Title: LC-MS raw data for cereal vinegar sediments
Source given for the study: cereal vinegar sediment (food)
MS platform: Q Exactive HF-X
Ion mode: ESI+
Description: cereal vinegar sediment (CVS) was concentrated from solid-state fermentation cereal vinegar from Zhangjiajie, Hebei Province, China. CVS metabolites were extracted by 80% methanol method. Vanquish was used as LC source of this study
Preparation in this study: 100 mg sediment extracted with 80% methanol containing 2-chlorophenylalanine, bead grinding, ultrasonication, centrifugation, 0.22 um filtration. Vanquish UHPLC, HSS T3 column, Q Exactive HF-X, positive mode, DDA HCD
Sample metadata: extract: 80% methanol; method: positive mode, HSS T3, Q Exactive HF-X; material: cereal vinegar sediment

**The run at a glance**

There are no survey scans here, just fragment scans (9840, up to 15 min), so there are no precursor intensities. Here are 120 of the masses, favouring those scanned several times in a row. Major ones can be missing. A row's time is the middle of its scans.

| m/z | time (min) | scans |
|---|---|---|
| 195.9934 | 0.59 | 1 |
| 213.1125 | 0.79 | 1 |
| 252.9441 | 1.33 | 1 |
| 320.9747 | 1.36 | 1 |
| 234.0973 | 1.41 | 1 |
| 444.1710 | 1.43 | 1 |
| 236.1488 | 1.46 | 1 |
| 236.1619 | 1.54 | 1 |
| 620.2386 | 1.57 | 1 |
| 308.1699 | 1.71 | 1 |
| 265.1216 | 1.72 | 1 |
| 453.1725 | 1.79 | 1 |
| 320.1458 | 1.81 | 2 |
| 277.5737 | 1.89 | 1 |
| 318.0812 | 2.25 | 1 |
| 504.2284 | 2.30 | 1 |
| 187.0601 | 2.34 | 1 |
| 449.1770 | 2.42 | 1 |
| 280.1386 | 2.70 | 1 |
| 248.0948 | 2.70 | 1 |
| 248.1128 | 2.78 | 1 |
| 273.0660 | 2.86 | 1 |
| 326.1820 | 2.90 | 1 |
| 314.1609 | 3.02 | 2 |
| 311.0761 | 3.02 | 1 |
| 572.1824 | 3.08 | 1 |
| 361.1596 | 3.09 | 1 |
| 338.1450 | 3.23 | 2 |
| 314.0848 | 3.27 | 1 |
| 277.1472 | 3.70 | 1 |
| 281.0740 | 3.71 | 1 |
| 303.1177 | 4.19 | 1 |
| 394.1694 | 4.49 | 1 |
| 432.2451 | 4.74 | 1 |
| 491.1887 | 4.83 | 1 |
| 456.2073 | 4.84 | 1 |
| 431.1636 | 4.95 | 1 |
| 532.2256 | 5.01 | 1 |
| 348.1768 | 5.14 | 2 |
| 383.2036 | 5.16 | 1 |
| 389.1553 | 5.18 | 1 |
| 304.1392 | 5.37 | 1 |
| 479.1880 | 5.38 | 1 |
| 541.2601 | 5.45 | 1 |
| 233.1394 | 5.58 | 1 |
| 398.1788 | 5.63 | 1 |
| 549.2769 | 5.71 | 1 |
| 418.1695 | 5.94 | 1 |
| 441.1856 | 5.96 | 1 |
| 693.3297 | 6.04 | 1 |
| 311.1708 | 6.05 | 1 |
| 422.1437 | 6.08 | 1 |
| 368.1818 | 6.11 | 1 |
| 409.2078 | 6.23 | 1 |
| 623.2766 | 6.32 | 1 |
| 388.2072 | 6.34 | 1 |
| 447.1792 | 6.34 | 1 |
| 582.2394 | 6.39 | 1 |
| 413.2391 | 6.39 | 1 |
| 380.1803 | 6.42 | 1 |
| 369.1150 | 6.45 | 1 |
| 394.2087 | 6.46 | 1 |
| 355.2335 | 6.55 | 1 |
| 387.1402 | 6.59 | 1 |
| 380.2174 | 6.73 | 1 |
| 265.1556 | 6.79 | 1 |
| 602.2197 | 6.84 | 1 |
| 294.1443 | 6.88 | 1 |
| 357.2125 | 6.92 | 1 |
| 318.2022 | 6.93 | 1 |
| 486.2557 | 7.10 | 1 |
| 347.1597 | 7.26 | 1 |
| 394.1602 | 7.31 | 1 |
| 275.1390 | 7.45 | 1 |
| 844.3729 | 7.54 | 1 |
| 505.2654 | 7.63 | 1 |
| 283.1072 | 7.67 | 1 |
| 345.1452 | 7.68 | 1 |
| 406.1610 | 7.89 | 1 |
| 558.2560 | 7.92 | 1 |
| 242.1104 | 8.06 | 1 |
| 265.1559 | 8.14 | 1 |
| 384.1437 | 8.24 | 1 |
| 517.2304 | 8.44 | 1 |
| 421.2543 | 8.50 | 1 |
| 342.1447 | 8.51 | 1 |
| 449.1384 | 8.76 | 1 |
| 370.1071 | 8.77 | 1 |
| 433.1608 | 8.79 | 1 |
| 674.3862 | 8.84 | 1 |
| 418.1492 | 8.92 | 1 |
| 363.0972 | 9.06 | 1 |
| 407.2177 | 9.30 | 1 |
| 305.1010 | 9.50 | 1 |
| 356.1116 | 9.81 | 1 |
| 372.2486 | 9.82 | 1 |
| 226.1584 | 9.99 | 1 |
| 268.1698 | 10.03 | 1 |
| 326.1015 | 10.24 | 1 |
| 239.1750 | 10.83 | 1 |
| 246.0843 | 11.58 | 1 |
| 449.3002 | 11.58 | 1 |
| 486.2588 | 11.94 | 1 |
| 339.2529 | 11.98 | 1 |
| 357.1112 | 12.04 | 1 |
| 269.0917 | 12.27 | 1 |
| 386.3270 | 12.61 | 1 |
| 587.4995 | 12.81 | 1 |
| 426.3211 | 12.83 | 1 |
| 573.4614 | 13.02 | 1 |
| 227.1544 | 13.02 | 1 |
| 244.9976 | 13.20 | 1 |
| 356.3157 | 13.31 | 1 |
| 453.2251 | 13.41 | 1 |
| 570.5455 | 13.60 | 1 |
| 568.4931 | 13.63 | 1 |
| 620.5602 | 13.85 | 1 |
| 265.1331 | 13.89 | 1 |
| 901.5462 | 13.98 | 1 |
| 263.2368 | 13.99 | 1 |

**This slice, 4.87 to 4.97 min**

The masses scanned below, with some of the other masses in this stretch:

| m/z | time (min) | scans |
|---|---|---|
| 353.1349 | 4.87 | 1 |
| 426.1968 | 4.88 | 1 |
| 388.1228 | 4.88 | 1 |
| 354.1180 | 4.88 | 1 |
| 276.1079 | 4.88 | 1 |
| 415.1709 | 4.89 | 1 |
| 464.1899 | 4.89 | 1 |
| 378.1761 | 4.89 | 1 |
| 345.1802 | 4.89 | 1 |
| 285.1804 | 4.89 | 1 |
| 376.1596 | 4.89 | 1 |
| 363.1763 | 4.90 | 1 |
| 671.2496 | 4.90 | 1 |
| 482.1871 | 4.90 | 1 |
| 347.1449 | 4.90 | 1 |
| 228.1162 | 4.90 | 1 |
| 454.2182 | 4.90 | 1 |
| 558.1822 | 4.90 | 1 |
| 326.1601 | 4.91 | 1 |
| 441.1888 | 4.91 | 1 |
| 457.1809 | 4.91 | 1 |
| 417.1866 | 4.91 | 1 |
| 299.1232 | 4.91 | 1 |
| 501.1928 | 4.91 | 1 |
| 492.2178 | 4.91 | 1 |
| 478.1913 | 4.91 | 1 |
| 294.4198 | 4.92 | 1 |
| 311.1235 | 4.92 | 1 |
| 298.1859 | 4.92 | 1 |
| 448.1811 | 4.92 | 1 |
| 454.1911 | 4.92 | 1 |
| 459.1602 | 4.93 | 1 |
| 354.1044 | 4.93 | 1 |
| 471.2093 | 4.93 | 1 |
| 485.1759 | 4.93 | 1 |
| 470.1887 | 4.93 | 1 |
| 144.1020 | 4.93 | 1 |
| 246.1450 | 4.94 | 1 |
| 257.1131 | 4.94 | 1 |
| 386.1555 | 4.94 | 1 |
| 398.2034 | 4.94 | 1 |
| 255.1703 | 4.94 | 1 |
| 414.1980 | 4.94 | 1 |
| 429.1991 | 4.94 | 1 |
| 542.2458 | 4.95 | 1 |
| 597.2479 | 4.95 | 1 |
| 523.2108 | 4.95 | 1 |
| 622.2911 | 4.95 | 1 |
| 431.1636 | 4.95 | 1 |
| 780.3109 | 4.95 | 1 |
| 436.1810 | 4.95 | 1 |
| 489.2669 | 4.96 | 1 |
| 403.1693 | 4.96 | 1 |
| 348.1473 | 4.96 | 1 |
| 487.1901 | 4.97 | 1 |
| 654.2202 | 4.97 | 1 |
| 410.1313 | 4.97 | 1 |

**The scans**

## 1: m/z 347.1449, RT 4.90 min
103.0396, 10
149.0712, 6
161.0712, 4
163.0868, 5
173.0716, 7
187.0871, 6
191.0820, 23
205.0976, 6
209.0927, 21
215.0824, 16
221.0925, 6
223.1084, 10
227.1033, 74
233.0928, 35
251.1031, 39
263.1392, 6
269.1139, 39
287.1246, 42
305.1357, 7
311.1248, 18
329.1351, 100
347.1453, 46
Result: Ion C14H23N2O8+, likely [M+H]+ of C14H22N2O8; structure open. Class: Diazines.
Annotated peaks: m/z 103.0396 C4H7O3+; m/z 149.0712 C8H9N2O+; m/z 161.0712 C9H9N2O+; m/z 163.0868 C9H11N2O+; m/z 173.0716 C10H9N2O+; m/z 187.0871 C11H11N2O+; m/z 205.0976 C11H13N2O2+; m/z 209.0927 C10H13N2O3+; m/z 215.0824 C12H11N2O2+; m/z 221.0925 C11H13N2O3+; m/z 223.1084 C11H15N2O3+; m/z 227.1033 C10H15N2O4+; m/z 233.0928 C12H13N2O3+; m/z 251.1031 C12H15N2O4+; m/z 269.1139 C12H17N2O5+ (C2H6O3 lost); m/z 287.1246 C12H19N2O6+ (C2H4O2 lost); m/z 305.1357 C12H21N2O7+ (C2H2O lost); m/z 311.1248 C14H19N2O6+ (2 H2O lost); m/z 329.1351 C14H21N2O7+ (H2O lost); m/z 347.1453 C14H23N2O8+ precursor

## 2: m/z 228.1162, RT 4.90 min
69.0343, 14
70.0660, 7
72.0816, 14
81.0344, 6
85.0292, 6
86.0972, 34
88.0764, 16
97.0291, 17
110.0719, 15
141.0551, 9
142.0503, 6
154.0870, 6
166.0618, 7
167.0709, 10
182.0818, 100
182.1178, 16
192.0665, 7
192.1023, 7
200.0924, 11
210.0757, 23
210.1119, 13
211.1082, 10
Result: Fragments with one fitting formula: 110.0719 C5H8N3+, 88.0764 C4H10NO+, 86.0972 C5H12N+, 81.0344 C5H5O+, 72.0816 C4H10N+, 70.0660 C4H8N+, 69.0343 C4H5O+. Commonly read as 86.0972 (leucine or isoleucine immonium), though other structures fit. No formula scored well. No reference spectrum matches.

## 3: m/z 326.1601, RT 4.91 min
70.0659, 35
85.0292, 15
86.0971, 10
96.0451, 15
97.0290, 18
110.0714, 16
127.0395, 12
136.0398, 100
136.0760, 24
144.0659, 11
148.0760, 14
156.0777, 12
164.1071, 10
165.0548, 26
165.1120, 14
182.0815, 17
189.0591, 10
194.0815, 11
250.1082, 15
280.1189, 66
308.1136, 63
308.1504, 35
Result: Best ion formula, uncertain: C16H24NO6+. This spectrum alone may not be enough to confirm it.
Annotated peaks: m/z 70.0659 C4H8N+; m/z 85.0292 C4H5O2+; m/z 86.0971 C5H12N+; m/z 96.0451 C5H6NO+; m/z 97.0290 C5H5O2+; m/z 127.0395 C6H7O3+; m/z 136.0398 C7H6NO2+; m/z 136.0760 C8H10NO+; m/z 144.0659 C6H10NO3+; m/z 148.0760 C9H10NO+; m/z 164.1071 C10H14NO+; m/z 165.0548 C9H9O3+; m/z 165.1120 C7H17O4+; m/z 182.0815 C9H12NO3+; m/z 194.0815 C10H12NO3+; m/z 250.1082 C13H16NO4+ (C3H8O2 lost); m/z 280.1189 C14H18NO5+ (C2H6O lost); m/z 308.1504 C16H22NO5+ (H2O lost)

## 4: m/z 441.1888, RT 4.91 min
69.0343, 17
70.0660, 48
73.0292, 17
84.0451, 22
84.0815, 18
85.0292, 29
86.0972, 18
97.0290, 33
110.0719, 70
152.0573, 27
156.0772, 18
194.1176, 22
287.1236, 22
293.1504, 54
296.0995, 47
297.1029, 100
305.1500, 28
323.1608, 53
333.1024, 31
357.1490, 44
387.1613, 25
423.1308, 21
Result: Fragments with one fitting formula: 156.0772 C6H10N3O2+, 110.0719 C5H8N3+, 97.0290 C5H5O2+, 86.0972 C5H12N+, 85.0292 C4H5O2+, 84.0815 C5H10N+, 84.0451 C4H6NO+, 73.0292 C3H5O2+, 70.0660 C4H8N+, 69.0343 C4H5O+. Commonly read as 110.0719 (histidine immonium), 86.0972 (leucine or isoleucine immonium), 84.0815 (lysine or pipecolate immonium), though other structures fit. No formula scored well. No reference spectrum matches.

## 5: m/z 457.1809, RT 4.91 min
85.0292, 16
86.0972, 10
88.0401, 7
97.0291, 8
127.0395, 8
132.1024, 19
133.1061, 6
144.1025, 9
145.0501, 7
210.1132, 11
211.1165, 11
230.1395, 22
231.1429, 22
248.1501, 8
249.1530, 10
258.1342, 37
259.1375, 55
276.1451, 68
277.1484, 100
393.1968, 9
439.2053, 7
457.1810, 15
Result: Fragments with one fitting formula: 145.0501 C6H9O4+, 144.1025 C7H14NO2+, 132.1024 C6H14NO2+, 127.0395 C6H7O3+, 97.0291 C5H5O2+, 88.0401 C3H6NO2+, 86.0972 C5H12N+, 85.0292 C4H5O2+. No formula scored well. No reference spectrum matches.

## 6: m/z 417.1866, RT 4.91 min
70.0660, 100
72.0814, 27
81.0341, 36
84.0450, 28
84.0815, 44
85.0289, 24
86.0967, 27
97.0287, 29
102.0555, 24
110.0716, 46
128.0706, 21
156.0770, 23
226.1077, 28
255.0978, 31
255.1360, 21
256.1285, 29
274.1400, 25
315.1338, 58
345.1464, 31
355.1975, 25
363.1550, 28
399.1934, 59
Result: Mass differences fit C6H10O5 to 255.1360. Fragments with one fitting formula: 156.0770 C6H10N3O2+, 110.0716 C5H8N3+, 102.0555 C4H8NO2+, 97.0287 C5H5O2+, 86.0967 C5H12N+, 85.0289 C4H5O2+, 84.0815 C5H10N+, 84.0450 C4H6NO+, 81.0341 C5H5O+, 72.0814 C4H10N+. Commonly read as 110.0716 (histidine immonium), 86.0967 (leucine or isoleucine immonium), 84.0815 (lysine or pipecolate immonium), though other structures fit. No formula scored well. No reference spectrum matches.

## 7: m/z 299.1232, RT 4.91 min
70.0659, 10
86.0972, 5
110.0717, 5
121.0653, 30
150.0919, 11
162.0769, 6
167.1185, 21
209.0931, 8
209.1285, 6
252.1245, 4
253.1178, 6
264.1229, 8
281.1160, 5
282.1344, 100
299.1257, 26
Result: Fragments with one fitting formula: 167.1185 C9H15N2O+, 162.0769 C6H12NO4+, 150.0919 C9H12NO+, 121.0653 C8H9O+, 86.0972 C5H12N+, 70.0659 C4H8N+. No formula scored well. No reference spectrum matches.

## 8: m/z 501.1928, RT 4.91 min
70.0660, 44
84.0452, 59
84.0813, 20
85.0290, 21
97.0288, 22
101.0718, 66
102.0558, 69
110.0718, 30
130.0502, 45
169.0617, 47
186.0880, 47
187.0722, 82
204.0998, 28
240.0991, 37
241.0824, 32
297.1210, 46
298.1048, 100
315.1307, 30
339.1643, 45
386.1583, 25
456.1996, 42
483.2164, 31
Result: Fragments with one fitting formula: 169.0617 C7H9N2O3+, 130.0502 C5H8NO3+, 110.0718 C5H8N3+, 102.0558 C4H8NO2+, 101.0718 C4H9N2O+, 97.0288 C5H5O2+, 85.0290 C4H5O2+, 84.0813 C5H10N+, 84.0452 C4H6NO+, 70.0660 C4H8N+. Commonly read as 110.0718 (histidine immonium), 84.0813 (lysine or pipecolate immonium), 84.0452 (glutamate or glutamine fragment), though other structures fit. No formula scored well. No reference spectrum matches.

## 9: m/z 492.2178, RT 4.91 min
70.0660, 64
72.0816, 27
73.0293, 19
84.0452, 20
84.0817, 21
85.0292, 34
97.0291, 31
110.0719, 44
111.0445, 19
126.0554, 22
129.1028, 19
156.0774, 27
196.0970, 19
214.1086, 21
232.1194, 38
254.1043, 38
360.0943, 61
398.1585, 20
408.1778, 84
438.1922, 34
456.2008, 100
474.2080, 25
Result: Best ion formula, uncertain: C21H30N7O7+.
Annotated peaks: m/z 70.0660 C4H8N+; m/z 72.0816 C4H10N+; m/z 73.0293 C3H5O2+; m/z 84.0452 C4H6NO+; m/z 84.0817 C5H10N+; m/z 85.0292 C4H5O2+; m/z 97.0291 C5H5O2+; m/z 110.0719 C5H8N3+; m/z 111.0445 C6H7O2+; m/z 126.0554 C6H8NO2+; m/z 129.1028 C6H13N2O+; m/z 156.0774 C6H10N3O2+; m/z 196.0970 C10H14NO3+; m/z 214.1086 C10H16NO4+; m/z 360.0943 C15H14N5O6+; m/z 398.1585 C18H20N7O4+; m/z 408.1778 C19H26N3O7+ (C2H4N4 lost); m/z 456.2008 C21H26N7O5+ (2 H2O lost)

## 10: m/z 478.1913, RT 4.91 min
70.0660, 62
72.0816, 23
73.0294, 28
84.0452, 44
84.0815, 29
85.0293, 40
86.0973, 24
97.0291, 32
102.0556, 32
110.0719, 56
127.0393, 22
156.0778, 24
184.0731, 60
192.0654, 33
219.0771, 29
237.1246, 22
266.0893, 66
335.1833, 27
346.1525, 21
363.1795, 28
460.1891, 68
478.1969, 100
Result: Fragments with one fitting formula: 156.0778 C6H10N3O2+, 127.0393 C6H7O3+, 110.0719 C5H8N3+, 102.0556 C4H8NO2+, 97.0291 C5H5O2+, 86.0973 C5H12N+, 85.0293 C4H5O2+, 84.0815 C5H10N+, 84.0452 C4H6NO+, 72.0816 C4H10N+, 70.0660 C4H8N+. Commonly read as 110.0719 (histidine immonium), 84.0815 (lysine or pipecolate immonium), 84.0452 (glutamate or glutamine fragment), though other structures fit. No formula scored well. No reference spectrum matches.

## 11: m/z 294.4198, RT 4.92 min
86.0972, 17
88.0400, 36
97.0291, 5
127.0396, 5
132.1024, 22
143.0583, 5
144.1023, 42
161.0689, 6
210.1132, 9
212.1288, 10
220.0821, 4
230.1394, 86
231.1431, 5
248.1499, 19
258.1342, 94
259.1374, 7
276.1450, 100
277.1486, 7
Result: Fragments with one fitting formula: 88.0400 C3H6NO2+, 86.0972 C5H12N+. Commonly read as 86.0972 (leucine or isoleucine immonium), though other structures fit. No formula scored well. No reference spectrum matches.

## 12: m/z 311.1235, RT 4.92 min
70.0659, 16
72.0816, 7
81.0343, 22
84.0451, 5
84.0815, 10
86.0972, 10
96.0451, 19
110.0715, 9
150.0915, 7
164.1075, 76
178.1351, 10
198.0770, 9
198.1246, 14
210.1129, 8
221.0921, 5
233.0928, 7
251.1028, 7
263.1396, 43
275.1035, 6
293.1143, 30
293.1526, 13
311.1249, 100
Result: Best ion formula, uncertain: C14H19N2O6+.
Annotated peaks: m/z 70.0659 C4H8N+; m/z 72.0816 C4H10N+; m/z 81.0343 C5H5O+; m/z 84.0451 C4H6NO+; m/z 84.0815 C5H10N+; m/z 86.0972 C5H12N+; m/z 96.0451 C5H6NO+; m/z 150.0915 C9H12NO+; m/z 164.1075 C10H14NO+; m/z 178.1351 C12H18O+•; m/z 198.0770 C9H12NO4+; m/z 210.1129 C11H16NO3+; m/z 221.0921 C11H13N2O3+ (C3H6O3 lost); m/z 233.0928 C12H13N2O3+ (C2H6O3 lost); m/z 275.1035 C14H15N2O4+ (2 H2O lost); m/z 293.1143 C14H17N2O5+ (H2O lost); m/z 311.1249 C14H19N2O6+ precursor

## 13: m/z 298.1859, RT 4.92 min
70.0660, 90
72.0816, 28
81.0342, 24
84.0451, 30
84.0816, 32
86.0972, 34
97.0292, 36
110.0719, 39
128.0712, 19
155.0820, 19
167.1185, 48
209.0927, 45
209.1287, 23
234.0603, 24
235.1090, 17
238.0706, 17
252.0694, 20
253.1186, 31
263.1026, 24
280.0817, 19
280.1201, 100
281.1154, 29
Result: Best ion formula, uncertain: C12H28NO7+. This spectrum alone may not be enough to confirm it.

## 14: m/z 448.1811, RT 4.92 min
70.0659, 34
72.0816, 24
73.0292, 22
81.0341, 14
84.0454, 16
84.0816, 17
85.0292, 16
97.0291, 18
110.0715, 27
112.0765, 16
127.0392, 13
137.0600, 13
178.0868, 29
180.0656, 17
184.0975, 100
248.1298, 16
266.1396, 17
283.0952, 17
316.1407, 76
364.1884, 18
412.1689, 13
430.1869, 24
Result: Best ion formula, uncertain: C19H30NO11+. A better scan would help confirm this.
Annotated peaks: m/z 70.0659 C4H8N+; m/z 72.0816 C4H10N+; m/z 73.0292 C3H5O2+; m/z 81.0341 C5H5O+; m/z 84.0454 C4H6NO+; m/z 84.0816 C5H10N+; m/z 85.0292 C4H5O2+; m/z 97.0291 C5H5O2+; m/z 112.0765 C6H10NO+; m/z 127.0392 C6H7O3+; m/z 137.0600 C8H9O2+; m/z 178.0868 C10H12NO2+; m/z 180.0656 C9H10NO3+; m/z 184.0975 C9H14NO3+; m/z 248.1298 C14H18NO3+; m/z 266.1396 C14H20NO4+; m/z 316.1407 C14H22NO7+

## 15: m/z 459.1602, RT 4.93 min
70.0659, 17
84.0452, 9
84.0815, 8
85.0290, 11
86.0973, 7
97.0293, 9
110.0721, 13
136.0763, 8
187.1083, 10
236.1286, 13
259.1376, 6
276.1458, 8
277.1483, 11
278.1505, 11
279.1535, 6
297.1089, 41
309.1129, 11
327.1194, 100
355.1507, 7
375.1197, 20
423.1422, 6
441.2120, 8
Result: Mass differences fit C5H8O4 to 327.1194, C6H10O5 to 297.1089. Fragments with one fitting formula: 136.0763 C8H10NO+, 110.0721 C5H8N3+, 97.0293 C5H5O2+, 86.0973 C5H12N+, 85.0290 C4H5O2+, 84.0815 C5H10N+, 84.0452 C4H6NO+, 70.0659 C4H8N+. Commonly read as 70.0659 (proline immonium), though other structures fit. No formula scored well. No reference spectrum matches.

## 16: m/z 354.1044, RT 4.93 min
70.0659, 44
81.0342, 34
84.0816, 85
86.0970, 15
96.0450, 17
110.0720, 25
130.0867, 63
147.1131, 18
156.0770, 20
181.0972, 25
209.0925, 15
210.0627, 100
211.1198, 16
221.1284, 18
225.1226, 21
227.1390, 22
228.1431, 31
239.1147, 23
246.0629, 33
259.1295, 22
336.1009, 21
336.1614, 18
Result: Candidate ion formulas, none certain: C13H16N5O7+ 0.58. The first would be C13H15N5O7 as [M+H]+. Under C13H16N5O7+: fragments: 239.1147 C10H15N4O3+, 209.0925 C10H13N2O3+, 181.0972 C9H13N2O2+, 156.0770 C6H10N3O2+, 130.0867 C6H12NO2+, 110.0720 C5H8N3+, 96.0450 C5H6NO+, 86.0970 C5H12N+, 84.0816 C5H10N+, 81.0342 C5H5O+, 70.0659 C4H8N+. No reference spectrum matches.

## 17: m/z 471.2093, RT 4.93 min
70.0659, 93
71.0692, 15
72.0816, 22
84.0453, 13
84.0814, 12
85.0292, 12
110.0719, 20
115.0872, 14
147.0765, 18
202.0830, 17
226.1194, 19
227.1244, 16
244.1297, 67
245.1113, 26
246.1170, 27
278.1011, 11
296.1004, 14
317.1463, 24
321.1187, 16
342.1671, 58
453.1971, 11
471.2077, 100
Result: Fragments with one fitting formula: 115.0872 C5H11N2O+, 110.0719 C5H8N3+, 85.0292 C4H5O2+, 84.0814 C5H10N+, 84.0453 C4H6NO+, 72.0816 C4H10N+, 70.0659 C4H8N+. Commonly read as 110.0719 (histidine immonium), 70.0659 (proline immonium), though other structures fit. Candidate ion formulas, none certain: C21H27N8O5+ 0.15. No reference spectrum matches.

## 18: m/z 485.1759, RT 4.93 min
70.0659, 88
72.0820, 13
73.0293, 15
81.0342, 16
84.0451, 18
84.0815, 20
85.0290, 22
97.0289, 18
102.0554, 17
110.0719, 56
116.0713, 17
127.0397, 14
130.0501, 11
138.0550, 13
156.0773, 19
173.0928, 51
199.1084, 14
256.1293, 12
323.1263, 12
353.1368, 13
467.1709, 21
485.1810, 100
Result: Fragments with one fitting formula: 173.0928 C7H13N2O3+, 156.0773 C6H10N3O2+, 130.0501 C5H8NO3+, 127.0397 C6H7O3+, 116.0713 C5H10NO2+, 110.0719 C5H8N3+, 102.0554 C4H8NO2+, 97.0289 C5H5O2+, 85.0290 C4H5O2+, 84.0815 C5H10N+, 84.0451 C4H6NO+, 81.0342 C5H5O+, 73.0293 C3H5O2+, 70.0659 C4H8N+. Commonly read as 110.0719 (histidine immonium), 84.0815 (lysine or pipecolate immonium), 84.0451 (glutamate or glutamine fragment), though other structures fit. No formula scored well. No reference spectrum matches.

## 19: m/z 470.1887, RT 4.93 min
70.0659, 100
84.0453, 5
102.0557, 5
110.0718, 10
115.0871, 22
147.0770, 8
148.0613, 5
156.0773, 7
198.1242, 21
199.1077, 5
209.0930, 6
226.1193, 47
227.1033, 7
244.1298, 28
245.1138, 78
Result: Fragments with one fitting formula: 156.0773 C6H10N3O2+, 147.0770 C5H11N2O3+, 115.0871 C5H11N2O+, 110.0718 C5H8N3+, 70.0659 C4H8N+. Commonly read as 70.0659 (proline immonium), though other structures fit. No formula scored well. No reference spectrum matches.

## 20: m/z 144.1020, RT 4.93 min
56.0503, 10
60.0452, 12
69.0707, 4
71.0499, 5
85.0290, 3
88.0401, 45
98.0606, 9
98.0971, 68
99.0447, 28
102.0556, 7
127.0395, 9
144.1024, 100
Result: Ion formula C7H14NO2+; adduct and structure open. Class: Carboxylic acids and derivatives.
Annotated peaks: m/z 56.0503 C3H6N+ (C4H8O2 lost); m/z 60.0452 C2H6NO+ (C5H8O lost); m/z 69.0707 C5H9+ (C2H5NO2 lost); m/z 71.0499 C4H7O+ (C3H7NO lost); m/z 85.0290 C4H5O2+ (C3H9N lost); m/z 88.0401 C3H6NO2+ (C4H8 lost); m/z 98.0606 C5H8NO+ (C2H6O lost); m/z 98.0971 C6H12N+ (CH2O2 lost); m/z 99.0447 C5H7O2+ (C2H7N lost); m/z 102.0556 C4H8NO2+ (C3H6 lost); m/z 144.1024 C7H14NO2+ precursor

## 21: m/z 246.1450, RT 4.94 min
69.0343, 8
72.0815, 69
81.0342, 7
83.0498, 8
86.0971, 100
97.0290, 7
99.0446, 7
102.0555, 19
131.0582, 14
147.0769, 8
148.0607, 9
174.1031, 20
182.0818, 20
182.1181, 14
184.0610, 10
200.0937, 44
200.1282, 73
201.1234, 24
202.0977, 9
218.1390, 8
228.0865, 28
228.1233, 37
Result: Ion C10H20N3O4+, likely [M+H]+ of C10H19N3O4; structure open. A better scan would help confirm this.
Annotated peaks: m/z 69.0343 C4H5O+; m/z 72.0815 C4H10N+; m/z 81.0342 C5H5O+; m/z 83.0498 C5H7O+; m/z 86.0971 C5H12N+; m/z 97.0290 C5H5O2+; m/z 99.0446 C5H7O2+; m/z 102.0555 C4H8NO2+; m/z 147.0769 C5H11N2O3+ (C5H9NO lost); m/z 148.0607 C5H10NO4+ (C5H10N2 lost); m/z 174.1031 C10H12N3+; m/z 182.0818 C9H12NO3+; m/z 201.1234 C9H17N2O3+ (CH3NO lost)
Chance of each structure for C10H19N3O4 [M+H]+: Val-Gly-Ala, CC(NC(=O)CNC(=O)C(N)C(C)C)C(=O)O, p=0.17; not listed, p=0.83

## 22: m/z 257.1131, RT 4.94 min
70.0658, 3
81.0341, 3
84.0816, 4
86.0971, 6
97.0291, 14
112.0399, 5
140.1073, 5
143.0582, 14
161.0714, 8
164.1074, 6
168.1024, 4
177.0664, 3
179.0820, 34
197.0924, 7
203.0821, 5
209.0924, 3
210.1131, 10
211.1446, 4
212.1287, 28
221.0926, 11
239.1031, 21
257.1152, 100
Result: Best ion formula, uncertain: C11H17N2O5+.
Annotated peaks: m/z 70.0658 C4H8N+; m/z 81.0341 C5H5O+; m/z 84.0816 C5H10N+; m/z 86.0971 C5H12N+; m/z 97.0291 C5H5O2+; m/z 112.0399 C5H6NO2+; m/z 140.1073 C8H14NO+; m/z 161.0714 C9H9N2O+; m/z 164.1074 C10H14NO+ (CH3NO4 lost); m/z 168.1024 C9H14NO2+ (C2H3NO3 lost); m/z 177.0664 C9H9N2O2+; m/z 179.0820 C9H11N2O2+ (C2H6O3 lost); m/z 197.0924 C9H13N2O3+ (C2H4O2 lost); m/z 203.0821 C11H11N2O2+ (3 H2O lost); m/z 209.0924 C10H13N2O3+ (CH4O2 lost); m/z 221.0926 C11H13N2O3+ (2 H2O lost); m/z 239.1031 C11H15N2O4+ (H2O lost); m/z 257.1152 C11H17N2O5+ precursor

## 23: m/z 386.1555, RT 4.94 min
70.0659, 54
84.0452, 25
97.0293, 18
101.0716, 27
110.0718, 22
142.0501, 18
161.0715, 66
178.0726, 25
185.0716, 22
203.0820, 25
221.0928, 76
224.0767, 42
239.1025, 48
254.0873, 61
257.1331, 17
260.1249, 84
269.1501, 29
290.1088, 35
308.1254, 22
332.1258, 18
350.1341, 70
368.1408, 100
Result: Mass differences fit 3 H2O to 332.1258. Fragments with one fitting formula: 142.0501 C6H8NO3+, 110.0718 C5H8N3+, 101.0716 C4H9N2O+, 97.0293 C5H5O2+, 84.0452 C4H6NO+, 70.0659 C4H8N+. Commonly read as 110.0718 (histidine immonium), 84.0452 (glutamate or glutamine fragment), 70.0659 (proline immonium), though other structures fit. No formula scored well. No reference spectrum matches.

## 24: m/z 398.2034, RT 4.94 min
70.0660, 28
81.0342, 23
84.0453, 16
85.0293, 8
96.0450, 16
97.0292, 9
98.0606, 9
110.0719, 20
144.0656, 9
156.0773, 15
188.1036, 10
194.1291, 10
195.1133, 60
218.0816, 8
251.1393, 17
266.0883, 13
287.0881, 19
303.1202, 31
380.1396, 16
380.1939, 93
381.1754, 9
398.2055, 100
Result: Ion C17H28N5O6+, likely [M+H]+ of C17H27N5O6; structure open. A better scan would help confirm this.
Annotated peaks: m/z 70.0660 C4H8N+; m/z 81.0342 C5H5O+; m/z 84.0453 C4H6NO+; m/z 85.0293 C4H5O2+; m/z 96.0450 C5H6NO+; m/z 97.0292 C5H5O2+; m/z 98.0606 C5H8NO+; m/z 110.0719 C5H8N3+; m/z 144.0656 C6H10NO3+; m/z 156.0773 C6H10N3O2+; m/z 188.1036 C7H14N3O3+; m/z 194.1291 C10H16N3O+; m/z 195.1133 C10H15N2O2+; m/z 218.0816 C12H12NO3+; m/z 287.0881 C9H13N5O6+•; m/z 380.1939 C17H26N5O5+ (H2O lost); m/z 398.2055 C17H28N5O6+ precursor

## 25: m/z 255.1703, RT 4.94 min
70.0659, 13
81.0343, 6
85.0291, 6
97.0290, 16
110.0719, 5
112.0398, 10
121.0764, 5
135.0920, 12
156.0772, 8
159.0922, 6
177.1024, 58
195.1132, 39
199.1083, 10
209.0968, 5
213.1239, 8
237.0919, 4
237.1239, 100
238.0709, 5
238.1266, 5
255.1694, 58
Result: Best ion formula, uncertain: C13H23N2O3+. This spectrum alone may not be enough to confirm it.
Annotated peaks: m/z 70.0659 C4H8N+; m/z 81.0343 C5H5O+; m/z 85.0291 C4H5O2+; m/z 97.0290 C5H5O2+; m/z 112.0398 C5H6NO2+; m/z 121.0764 C7H9N2+; m/z 135.0920 C8H11N2+; m/z 159.0922 C10H11N2+; m/z 177.1024 C10H13N2O+; m/z 195.1132 C10H15N2O2+ (C3H8O lost); m/z 199.1083 C9H15N2O3+ (C4H8 lost); m/z 213.1239 C10H17N2O3+ (C3H6 lost); m/z 255.1694 C13H23N2O3+ precursor

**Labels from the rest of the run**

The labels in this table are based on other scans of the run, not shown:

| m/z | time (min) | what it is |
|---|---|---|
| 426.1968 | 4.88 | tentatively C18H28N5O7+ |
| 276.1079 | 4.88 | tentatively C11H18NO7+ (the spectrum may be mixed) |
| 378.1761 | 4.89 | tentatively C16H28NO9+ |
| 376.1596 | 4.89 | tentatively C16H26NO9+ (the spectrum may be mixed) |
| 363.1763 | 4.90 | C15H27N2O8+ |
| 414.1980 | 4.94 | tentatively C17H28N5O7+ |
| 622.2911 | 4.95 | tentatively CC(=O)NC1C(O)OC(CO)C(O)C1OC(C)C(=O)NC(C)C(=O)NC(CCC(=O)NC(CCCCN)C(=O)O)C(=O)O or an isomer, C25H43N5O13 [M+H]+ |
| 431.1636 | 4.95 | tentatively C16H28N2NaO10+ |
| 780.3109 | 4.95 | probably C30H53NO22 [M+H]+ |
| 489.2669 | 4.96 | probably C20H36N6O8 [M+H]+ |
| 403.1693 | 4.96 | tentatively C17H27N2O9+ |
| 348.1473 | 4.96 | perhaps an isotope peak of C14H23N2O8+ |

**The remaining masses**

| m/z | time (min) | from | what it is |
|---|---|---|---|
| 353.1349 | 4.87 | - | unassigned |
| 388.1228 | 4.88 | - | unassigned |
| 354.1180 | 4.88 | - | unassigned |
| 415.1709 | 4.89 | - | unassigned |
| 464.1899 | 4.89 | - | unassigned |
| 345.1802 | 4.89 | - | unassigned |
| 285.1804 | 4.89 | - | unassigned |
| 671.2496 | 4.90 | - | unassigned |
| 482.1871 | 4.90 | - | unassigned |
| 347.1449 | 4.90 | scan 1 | probably C14H22N2O8 [M+H]+ |
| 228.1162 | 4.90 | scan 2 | unassigned |
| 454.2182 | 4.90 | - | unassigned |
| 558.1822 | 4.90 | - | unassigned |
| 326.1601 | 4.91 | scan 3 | tentatively C16H24NO6+ |
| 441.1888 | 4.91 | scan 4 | unassigned |
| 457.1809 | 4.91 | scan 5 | unassigned |
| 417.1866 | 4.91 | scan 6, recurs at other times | unassigned (perhaps background, or a peak's tail) |
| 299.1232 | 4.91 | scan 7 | unassigned |
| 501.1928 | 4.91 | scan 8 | unassigned |
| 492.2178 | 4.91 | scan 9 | tentatively C21H30N7O7+ |
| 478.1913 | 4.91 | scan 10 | unassigned |
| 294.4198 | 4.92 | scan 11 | unassigned |
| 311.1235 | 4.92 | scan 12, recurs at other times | tentatively C14H19N2O6+ (perhaps background, or a peak's tail) |
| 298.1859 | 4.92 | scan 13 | tentatively C12H28NO7+ |
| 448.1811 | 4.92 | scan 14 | tentatively C19H30NO11+ |
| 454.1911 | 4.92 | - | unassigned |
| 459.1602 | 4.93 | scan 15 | unassigned |
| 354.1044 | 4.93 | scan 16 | unassigned |
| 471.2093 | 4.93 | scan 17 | unassigned |
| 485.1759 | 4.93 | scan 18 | unassigned |
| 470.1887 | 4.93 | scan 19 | unassigned |
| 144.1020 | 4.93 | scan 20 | C7H14NO2+ |
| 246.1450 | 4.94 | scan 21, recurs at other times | probably C10H19N3O4 [M+H]+ (perhaps background, or a peak's tail) |
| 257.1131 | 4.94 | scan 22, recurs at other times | tentatively C11H17N2O5+ (perhaps background, or a peak's tail) |
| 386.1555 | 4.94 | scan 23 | unassigned |
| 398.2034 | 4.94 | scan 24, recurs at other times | probably C17H27N5O6 [M+H]+ (perhaps background, or a peak's tail) |
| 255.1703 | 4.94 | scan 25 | tentatively C13H23N2O3+ |
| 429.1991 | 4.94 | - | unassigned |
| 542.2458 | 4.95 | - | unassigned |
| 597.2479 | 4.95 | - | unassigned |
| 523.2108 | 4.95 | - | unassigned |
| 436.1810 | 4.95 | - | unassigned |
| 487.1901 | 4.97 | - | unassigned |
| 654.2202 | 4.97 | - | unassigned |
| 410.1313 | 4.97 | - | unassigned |